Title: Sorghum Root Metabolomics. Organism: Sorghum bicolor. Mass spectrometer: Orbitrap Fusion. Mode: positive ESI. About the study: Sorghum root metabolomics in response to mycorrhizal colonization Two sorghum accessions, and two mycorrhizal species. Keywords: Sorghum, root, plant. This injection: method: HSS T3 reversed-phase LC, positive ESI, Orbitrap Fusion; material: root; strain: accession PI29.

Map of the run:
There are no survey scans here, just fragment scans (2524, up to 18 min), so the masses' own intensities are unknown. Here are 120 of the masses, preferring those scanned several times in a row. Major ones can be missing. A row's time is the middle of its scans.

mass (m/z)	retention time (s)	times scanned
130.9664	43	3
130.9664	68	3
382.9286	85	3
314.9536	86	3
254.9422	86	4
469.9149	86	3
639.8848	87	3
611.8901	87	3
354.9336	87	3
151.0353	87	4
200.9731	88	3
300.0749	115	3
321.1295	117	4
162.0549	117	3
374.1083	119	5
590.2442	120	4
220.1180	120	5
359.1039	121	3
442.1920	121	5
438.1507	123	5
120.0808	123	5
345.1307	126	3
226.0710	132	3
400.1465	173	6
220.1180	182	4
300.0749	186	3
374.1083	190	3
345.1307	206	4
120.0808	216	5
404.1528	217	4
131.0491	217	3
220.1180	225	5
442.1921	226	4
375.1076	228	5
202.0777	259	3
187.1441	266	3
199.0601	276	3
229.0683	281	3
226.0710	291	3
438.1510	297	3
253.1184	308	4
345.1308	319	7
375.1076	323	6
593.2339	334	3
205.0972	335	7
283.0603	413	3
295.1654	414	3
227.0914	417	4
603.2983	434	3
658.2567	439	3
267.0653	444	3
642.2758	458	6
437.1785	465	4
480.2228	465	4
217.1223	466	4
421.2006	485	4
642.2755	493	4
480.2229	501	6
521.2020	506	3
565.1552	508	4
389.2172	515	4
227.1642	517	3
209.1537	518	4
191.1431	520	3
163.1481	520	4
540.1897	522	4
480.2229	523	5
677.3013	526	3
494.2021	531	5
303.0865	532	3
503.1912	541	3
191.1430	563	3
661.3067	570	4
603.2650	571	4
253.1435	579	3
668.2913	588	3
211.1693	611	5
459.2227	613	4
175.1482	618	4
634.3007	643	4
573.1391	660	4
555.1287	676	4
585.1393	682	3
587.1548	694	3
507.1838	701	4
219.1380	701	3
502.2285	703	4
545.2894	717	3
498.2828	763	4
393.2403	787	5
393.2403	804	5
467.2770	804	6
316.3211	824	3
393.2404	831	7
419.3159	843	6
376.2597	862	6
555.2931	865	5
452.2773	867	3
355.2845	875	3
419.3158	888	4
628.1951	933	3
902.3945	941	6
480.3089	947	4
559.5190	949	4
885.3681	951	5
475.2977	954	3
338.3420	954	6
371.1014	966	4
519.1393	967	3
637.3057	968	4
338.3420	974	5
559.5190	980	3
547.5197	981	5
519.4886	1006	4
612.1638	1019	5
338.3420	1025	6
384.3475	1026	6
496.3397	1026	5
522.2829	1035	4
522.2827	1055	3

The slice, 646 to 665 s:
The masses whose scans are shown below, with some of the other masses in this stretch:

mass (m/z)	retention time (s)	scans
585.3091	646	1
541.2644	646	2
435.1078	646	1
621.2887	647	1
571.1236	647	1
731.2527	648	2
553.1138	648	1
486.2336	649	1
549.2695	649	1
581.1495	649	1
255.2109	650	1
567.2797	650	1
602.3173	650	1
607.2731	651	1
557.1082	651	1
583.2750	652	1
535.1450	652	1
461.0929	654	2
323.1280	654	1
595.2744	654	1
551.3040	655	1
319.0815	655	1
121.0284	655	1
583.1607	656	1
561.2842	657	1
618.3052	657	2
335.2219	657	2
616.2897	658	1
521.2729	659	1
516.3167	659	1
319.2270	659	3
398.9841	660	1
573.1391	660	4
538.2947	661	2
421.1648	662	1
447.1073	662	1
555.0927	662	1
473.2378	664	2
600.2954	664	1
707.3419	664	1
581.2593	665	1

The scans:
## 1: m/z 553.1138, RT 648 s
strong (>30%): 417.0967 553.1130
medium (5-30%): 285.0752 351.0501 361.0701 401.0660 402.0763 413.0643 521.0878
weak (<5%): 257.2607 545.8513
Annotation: Best ion formula, uncertain: C31H21O10+. A better scan would help confirm this.

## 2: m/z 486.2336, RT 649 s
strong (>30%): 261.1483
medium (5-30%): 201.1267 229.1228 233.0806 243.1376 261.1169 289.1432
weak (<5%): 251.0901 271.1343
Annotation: Likely formula C23H32O10 ([M+NH4]+, ion C23H36NO10+).
Peaks: 201.1267: C14H17O+ | 233.0806: C13H13O4+ | 243.1376: C16H19O2+ | 251.0901: C13H15O5+ | 261.1483: C16H21O3+ | 289.1432: C17H21O4+

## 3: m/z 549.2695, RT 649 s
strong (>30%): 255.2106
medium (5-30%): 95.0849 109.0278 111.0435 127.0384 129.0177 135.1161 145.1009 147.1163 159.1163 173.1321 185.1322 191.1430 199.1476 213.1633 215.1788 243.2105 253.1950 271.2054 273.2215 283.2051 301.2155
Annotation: Best ion formula, uncertain: C29H41O10+.
Peaks: 95.0849: C7H11+ | 109.0278: C6H5O2+ | 111.0435: C6H7O2+ | 127.0384: C6H7O3+ | 129.0177: C5H5O4+ | 135.1161: C10H15+ | 145.1009: C11H13+ | 147.1163: C11H15+ | 159.1163: C12H15+ | 173.1321: C13H17+ | 185.1322: C14H17+ | 191.1430: C13H19O+ | 199.1476: C15H19+ | 213.1633: C16H21+ | 215.1788: C16H23+ | 243.2105: C18H27+ | 253.1950: C19H25+ | 255.2106: C19H27+ | 271.2054: C19H27O+ | 283.2051: C20H27O+ | 301.2155: C20H29O2+

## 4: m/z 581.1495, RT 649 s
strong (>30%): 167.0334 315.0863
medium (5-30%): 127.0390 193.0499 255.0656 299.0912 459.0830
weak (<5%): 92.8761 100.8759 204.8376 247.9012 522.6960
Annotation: Composition C26H29O15+; not identified further.
Peaks: 127.0390: C6H7O3+ | 167.0334: C8H7O4+ | 299.0912: C17H15O5+

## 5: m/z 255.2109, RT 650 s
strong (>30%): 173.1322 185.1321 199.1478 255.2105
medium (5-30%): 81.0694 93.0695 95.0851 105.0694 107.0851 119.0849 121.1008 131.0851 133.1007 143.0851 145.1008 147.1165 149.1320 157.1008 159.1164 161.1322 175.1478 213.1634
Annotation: Composition C19H27+; not identified further.
Peaks: 81.0694: C6H9+ | 93.0695: C7H9+ | 95.0851: C7H11+ | 105.0694: C8H9+ | 107.0851: C8H11+ | 119.0849: C9H11+ | 121.1008: C9H13+ | 131.0851: C10H11+ | 133.1007: C10H13+ | 143.0851: C11H11+ | 145.1008: C11H13+ | 147.1165: C11H15+ | 149.1320: C11H17+ | 157.1008: C12H13+ | 159.1164: C12H15+ | 161.1322: C12H17+ | 173.1322: C13H17+ | 175.1478: C13H19+ | 185.1321: C14H17+ | 199.1478: C15H19+ | 213.1634: C16H21+ | 255.2105: C19H27+ precursor

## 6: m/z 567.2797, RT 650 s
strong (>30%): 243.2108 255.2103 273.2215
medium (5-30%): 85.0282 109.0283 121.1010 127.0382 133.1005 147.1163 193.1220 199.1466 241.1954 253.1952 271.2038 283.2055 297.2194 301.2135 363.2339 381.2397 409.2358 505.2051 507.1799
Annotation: Likely formula C29H42O11 ([M+H]+, ion C29H43O11+).
Peaks: 85.0282: C4H5O2+ | 109.0283: C6H5O2+ | 121.1010: C9H13+ | 127.0382: C6H7O3+ | 133.1005: C10H13+ | 147.1163: C11H15+ | 193.1220: C12H17O2+ | 199.1466: C15H19+ | 243.2108: C18H27+ | 253.1952: C19H25+ | 255.2103: C19H27+ | 271.2038: C19H27O+ | 283.2055: C20H27O+ | 297.2194: C21H29O+ | 409.2358: C26H33O4+ | 505.2051: C26H33O10+

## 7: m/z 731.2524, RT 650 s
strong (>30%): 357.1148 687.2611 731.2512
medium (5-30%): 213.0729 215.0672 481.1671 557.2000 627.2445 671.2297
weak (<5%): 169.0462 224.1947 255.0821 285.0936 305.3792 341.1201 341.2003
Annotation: Likely formula C34H44O16 ([M+Na]+, ion C34H44NaO16+).
Peaks: 169.0462: C6H10NaO4+ | 213.0729: C8H14NaO5+ | 215.0672: C11H12NaO3+ | 255.0821: C10H16NaO6+ | 285.0936: C11H18NaO7+ | 341.1201: C14H22NaO8+ | 357.1148: C14H22NaO9+ | 481.1671: C21H30NaO11+ | 557.2000: C29H33O11+ | 671.2297: C32H40NaO14+ | 687.2611: C33H44NaO14+ | 731.2512: C34H44NaO16+ precursor

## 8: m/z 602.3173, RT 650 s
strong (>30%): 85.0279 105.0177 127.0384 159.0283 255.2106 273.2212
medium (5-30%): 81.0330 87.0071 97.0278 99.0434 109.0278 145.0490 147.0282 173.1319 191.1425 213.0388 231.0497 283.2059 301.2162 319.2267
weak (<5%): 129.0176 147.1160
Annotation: Likely formula C29H44O12 ([M+NH4]+, ion C29H48NO12+).
Peaks: 81.0330: C5H5O+ | 85.0279: C4H5O2+ | 87.0071: C3H3O3+ | 97.0278: C5H5O2+ | 99.0434: C5H7O2+ | 105.0177: C3H5O4+ | 109.0278: C6H5O2+ | 127.0384: C6H7O3+ | 129.0176: C5H5O4+ | 145.0490: C6H9O4+ | 147.0282: C5H7O5+ | 159.0283: C6H7O5+ | 173.1319: C13H17+ | 191.1425: C13H19O+ | 213.0388: C9H9O6+ | 231.0497: C9H11O7+ | 255.2106: C19H27+ | 273.2212: C19H29O+ | 319.2267: C20H31O3+

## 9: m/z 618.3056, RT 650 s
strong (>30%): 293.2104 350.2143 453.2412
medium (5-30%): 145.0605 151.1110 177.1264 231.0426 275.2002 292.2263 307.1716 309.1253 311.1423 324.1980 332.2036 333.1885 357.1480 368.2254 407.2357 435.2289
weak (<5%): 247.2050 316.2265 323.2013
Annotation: Likely formula C28H47N3O10S ([M+H]+, ion C28H48N3O10S+).
Peaks: 145.0605: C5H9N2O3+ | 151.1110: C10H15O+ | 177.1264: C12H17O+ | 275.2002: C18H27O2+ | 292.2263: C18H30NO2+ | 293.2104: C18H29O3+ | 307.1716: C18H27O2S+ | 309.1253: C15H21N2O3S+ | 311.1423: C23H19O+ | 324.1980: C18H30NO2S+ | 332.2036: C20H30NOS+ | 350.2143: C20H32NO2S+ | 407.2357: C22H35N2O3S+ | 435.2289: C23H35N2O4S+ | 453.2412: C23H37N2O5S+

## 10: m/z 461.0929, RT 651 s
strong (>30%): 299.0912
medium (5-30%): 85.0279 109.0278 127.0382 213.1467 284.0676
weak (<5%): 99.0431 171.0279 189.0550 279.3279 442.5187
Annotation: Best ion formula, uncertain: C18H21O14+. This ion alone may not settle the call.
Peaks: 85.0279: C4H5O2+ | 109.0278: C6H5O2+ | 127.0382: C6H7O3+ | 171.0279: C7H7O5+

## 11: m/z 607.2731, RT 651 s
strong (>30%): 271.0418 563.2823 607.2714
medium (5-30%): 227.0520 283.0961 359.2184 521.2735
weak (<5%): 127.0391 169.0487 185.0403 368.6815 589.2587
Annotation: Comes out with scan 8, and the two masses fit one molecule, C29H44O12, as [M+NH4]+ there and [M+Na]+ here. That would make the ion C29H44NaO12+.
Peaks: 127.0391: C6H7O3+ | 169.0487: C8H9O4+ | 227.0520: C8H12NaO6+ | 271.0418: C9H12NaO8+ | 283.0961: C17H15O4+ | 359.2184: C20H32NaO4+ | 521.2735: C28H41O9+ | 563.2823: C28H44NaO10+ | 589.2587: C29H42NaO11+ | 607.2714: C29H44NaO12+ precursor

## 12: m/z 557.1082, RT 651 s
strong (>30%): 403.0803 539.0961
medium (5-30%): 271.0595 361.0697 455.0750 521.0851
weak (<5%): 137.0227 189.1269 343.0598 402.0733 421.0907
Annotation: Likely formula C30H20O11 ([M+H]+, ion C30H21O11+).
Peaks: 271.0595: C15H11O5+ | 361.0697: C21H13O6+ | 403.0803: C23H15O7+ | 421.0907: C23H17O8+ | 455.0750: C26H15O8+ | 521.0851: C30H17O9+ | 539.0961: C30H19O10+

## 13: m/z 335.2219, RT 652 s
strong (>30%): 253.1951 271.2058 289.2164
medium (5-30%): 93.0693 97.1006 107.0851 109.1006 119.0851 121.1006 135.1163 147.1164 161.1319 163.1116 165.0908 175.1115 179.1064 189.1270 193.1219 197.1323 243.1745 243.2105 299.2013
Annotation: Likely formula C20H30O4 ([M+H]+, ion C20H31O4+).
Peaks: 93.0693: C7H9+ | 97.1006: C7H13+ | 107.0851: C8H11+ | 109.1006: C8H13+ | 119.0851: C9H11+ | 121.1006: C9H13+ | 135.1163: C10H15+ | 147.1164: C11H15+ | 161.1319: C12H17+ | 163.1116: C11H15O+ | 165.0908: C10H13O2+ | 175.1115: C12H15O+ | 179.1064: C11H15O2+ | 189.1270: C13H17O+ | 193.1219: C12H17O2+ | 243.1745: C17H23O+ | 243.2105: C18H27+ | 253.1951: C19H25+
Ranked candidates for C20H30O4 [M+H]+: C=CC1(C)CC(O)C2(CCC3C(C)(C(=O)O)CCCC3(C)C2=O)C1 0.11 | 8alpha-8-Hydroxy-12-oxo-13-abieten-18-oic acid, CC(C)C1=CC2(O)CCC3C(C)(C(=O)O)CCCC3(C)C2CC1=O 0.05 | CC1C(=O)C23CCC4C(C)(C(=O)O)CCCC4(C)C2(O)CCC1C3 0.04 | other 0.80

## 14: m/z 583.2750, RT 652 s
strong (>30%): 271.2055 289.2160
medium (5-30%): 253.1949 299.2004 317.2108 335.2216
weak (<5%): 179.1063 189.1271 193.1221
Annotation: Likely formula C29H42O12 ([M+H]+, ion C29H43O12+).
Peaks: 189.1271: C13H17O+ | 253.1949: C19H25+ | 271.2055: C19H27O+ | 289.2160: C19H29O2+ | 299.2004: C20H27O2+ | 317.2108: C20H29O3+

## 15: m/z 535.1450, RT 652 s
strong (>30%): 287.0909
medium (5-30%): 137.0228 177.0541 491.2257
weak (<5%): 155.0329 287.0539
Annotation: Likely formula C25H26O13 ([M+H]+, ion C25H27O13+). Class: Flavonoids.
Peaks: 137.0228: C7H5O3+ | 177.0541: C10H9O3+ | 287.0909: C16H15O5+

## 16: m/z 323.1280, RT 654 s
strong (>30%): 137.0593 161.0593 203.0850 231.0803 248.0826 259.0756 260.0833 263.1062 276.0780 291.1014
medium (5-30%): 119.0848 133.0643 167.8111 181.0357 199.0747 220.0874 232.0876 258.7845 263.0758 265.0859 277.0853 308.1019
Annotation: Composition C20H19O4+; not identified further.
Peaks: 119.0848: C9H11+ | 133.0643: C9H9O+ | 137.0593: C8H9O2+ | 161.0593: C10H9O2+ | 199.0747: C13H11O2+ | 203.0850: C16H11+ | 220.0874: C16H12O+• | 231.0803: C17H11O+ | 232.0876: C17H12O+• | 248.0826: C17H12O2+• | 263.1062: C18H15O2+ | 265.0859: C17H13O3+ | 276.0780: C18H12O3+• | 277.0853: C18H13O3+ | 291.1014: C19H15O3+

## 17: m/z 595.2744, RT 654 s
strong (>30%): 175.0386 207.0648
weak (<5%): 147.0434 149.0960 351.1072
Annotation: Composition C30H43O12+; not identified further.
Peaks: 147.0434: C9H7O2+ | 149.0960: C10H13O+ | 175.0386: C10H7O3+ | 207.0648: C11H11O4+

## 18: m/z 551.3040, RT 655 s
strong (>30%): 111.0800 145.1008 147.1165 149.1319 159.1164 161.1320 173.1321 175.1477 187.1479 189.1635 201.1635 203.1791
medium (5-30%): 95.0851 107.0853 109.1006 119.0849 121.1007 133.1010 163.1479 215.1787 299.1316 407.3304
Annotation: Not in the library, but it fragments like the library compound (C=C(C)C1CCC2(C(=O)O)CCC3(C)C(CCC4C5(C)CCC(=O)C(C)(C)C5C(O)CC43C)C12) offset by +79.9568 = +O3S. So [M+H]+ of C30H46O7S. Suggests sulfate added. The link is tentative.
Peaks: 95.0851: C7H11+ | 107.0853: C8H11+ | 109.1006: C8H13+ | 119.0849: C9H11+ | 121.1007: C9H13+ | 133.1010: C10H13+ | 145.1008: C11H13+ | 147.1165: C11H15+ | 149.1319: C11H17+ | 159.1164: C12H15+ | 161.1320: C12H17+ | 163.1479: C12H19+ | 173.1321: C13H17+ | 175.1477: C13H19+ | 187.1479: C14H19+ | 189.1635: C14H21+ | 201.1635: C15H21+ | 203.1791: C15H23+ | 215.1787: C16H23+ | 407.3304: C29H43O+

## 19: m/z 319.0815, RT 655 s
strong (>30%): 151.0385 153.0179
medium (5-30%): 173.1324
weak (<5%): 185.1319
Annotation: Tentatively Lecanoric Acid, Cc1cc(OC(=O)c2c(C)cc(O)cc2O)cc(O)c1C(=O)O or a related isomer (C16H14O7, [M+H]+).
Peaks: 151.0385: C8H7O3+ | 153.0179: C7H5O4+
Ranked candidates for C16H14O7 [M+H]+: Lecanoric Acid, Cc1cc(OC(=O)c2c(C)cc(O)cc2O)cc(O)c1C(=O)O 0.34 | other 0.66

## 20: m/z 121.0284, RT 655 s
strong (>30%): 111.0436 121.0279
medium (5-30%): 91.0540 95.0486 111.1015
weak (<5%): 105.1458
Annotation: Composition C7H5O2+; not identified further.

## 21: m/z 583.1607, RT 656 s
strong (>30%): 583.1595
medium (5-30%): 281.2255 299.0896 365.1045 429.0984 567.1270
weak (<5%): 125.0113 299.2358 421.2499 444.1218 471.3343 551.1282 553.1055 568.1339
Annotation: Ranked ion formulas (unconfirmed): C28H32NaO10S+, score 0.11.

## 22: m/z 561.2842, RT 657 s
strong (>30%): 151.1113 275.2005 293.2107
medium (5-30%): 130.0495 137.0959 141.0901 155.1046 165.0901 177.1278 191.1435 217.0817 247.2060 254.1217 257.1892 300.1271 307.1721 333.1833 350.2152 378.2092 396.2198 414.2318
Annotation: By mass alone: 151.1113 C10H15O+, 141.0901 C8H13O2+, 137.0959 C9H13O+, 130.0495 C5H8NO3+.

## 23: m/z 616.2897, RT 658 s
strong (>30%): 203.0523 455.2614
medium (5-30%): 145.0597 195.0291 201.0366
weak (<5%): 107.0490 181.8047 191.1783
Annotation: No annotation.

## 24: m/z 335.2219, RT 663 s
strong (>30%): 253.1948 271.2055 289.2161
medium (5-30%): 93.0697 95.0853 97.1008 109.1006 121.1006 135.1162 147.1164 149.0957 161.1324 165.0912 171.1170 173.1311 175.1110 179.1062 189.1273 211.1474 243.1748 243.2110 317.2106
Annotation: Likely formula C20H30O4 ([M+H]+, ion C20H31O4+).
Peaks: 93.0697: C7H9+ | 95.0853: C7H11+ | 97.1008: C7H13+ | 109.1006: C8H13+ | 121.1006: C9H13+ | 135.1162: C10H15+ | 147.1164: C11H15+ | 149.0957: C10H13O+ | 161.1324: C12H17+ | 165.0912: C10H13O2+ | 171.1170: C13H15+ | 173.1311: C13H17+ | 175.1110: C12H15O+ | 179.1062: C11H15O2+ | 189.1273: C13H17O+ | 253.1948: C19H25+ | 271.2055: C19H27O+ | 289.2161: C19H29O2+ | 317.2106: C20H29O3+
Ranked candidates for C20H30O4 [M+H]+: C=CC1(C)CC(O)C2(CCC3C(C)(C(=O)O)CCCC3(C)C2=O)C1 0.11 | 8alpha-8-Hydroxy-12-oxo-13-abieten-18-oic acid, CC(C)C1=CC2(O)CCC3C(C)(C(=O)O)CCCC3(C)C2CC1=O 0.05 | CC1C(=O)C23CCC4C(C)(C(=O)O)CCCC4(C)C2(O)CCC1C3 0.04 | other 0.80

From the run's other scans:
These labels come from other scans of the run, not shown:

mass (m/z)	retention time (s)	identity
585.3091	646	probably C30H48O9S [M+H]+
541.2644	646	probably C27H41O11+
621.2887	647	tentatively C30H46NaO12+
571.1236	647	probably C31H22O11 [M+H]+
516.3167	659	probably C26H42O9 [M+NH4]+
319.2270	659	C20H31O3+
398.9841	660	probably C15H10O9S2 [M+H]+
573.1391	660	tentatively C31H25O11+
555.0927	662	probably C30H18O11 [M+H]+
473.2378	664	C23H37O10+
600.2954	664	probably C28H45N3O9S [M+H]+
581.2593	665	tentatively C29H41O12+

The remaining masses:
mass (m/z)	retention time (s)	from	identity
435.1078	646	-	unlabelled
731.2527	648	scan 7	probably C34H44O16 [M+Na]+
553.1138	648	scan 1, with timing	probably [M+H-H2O]+ of the molecule that gives 571.1236 (C31H22O11)
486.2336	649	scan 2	probably C23H32O10 [M+NH4]+
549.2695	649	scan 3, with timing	probably [M+H-H2O]+ of the molecule that gives 567.2797 (C29H42O11)
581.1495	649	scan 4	C26H29O15+
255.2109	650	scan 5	C19H27+
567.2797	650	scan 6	probably C29H42O11 [M+H]+
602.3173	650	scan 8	probably C29H44O12 [M+NH4]+
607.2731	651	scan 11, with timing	probably [M+Na]+ of the molecule that gives 602.3173 (C29H44O12)
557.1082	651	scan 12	probably C30H20O11 [M+H]+
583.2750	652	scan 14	probably C29H42O12 [M+H]+
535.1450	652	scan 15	probably C25H26O13 [M+H]+
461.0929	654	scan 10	tentatively C18H21O14+
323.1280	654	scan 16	C20H19O4+
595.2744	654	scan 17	C30H43O12+
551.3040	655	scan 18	probably C30H46O7S [M+H]+
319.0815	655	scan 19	tentatively Lecanoric Acid or an isomer, C16H14O7 [M+H]+
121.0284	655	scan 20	probably C7H5O2+
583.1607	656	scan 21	unlabelled
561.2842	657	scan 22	unlabelled
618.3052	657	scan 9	probably C28H47N3O10S [M+H]+
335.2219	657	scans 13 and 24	probably C20H30O4 [M+H]+
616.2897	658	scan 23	unlabelled
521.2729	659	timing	probably [M+Na]+ of the molecule that gives 516.3167 (C26H42O9)
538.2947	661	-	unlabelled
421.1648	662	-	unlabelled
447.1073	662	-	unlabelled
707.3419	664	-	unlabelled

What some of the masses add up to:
- At 647 s, 2 masses probably come from one molecule, C31H22O11: 571.1236 [M+H]+ and 553.1138 [M+H-H2O]+.
- At 650 s, 2 masses probably come from one molecule, C29H42O11: 567.2797 [M+H]+ and 549.2695 [M+H-H2O]+.
- At 650 s, 2 masses probably come from one molecule, C29H44O12: 602.3173 [M+NH4]+ and 607.2731 [M+Na]+.
- At 659 s, 2 masses probably come from one molecule, C26H42O9: 516.3167 [M+NH4]+ and 521.2729 [M+Na]+.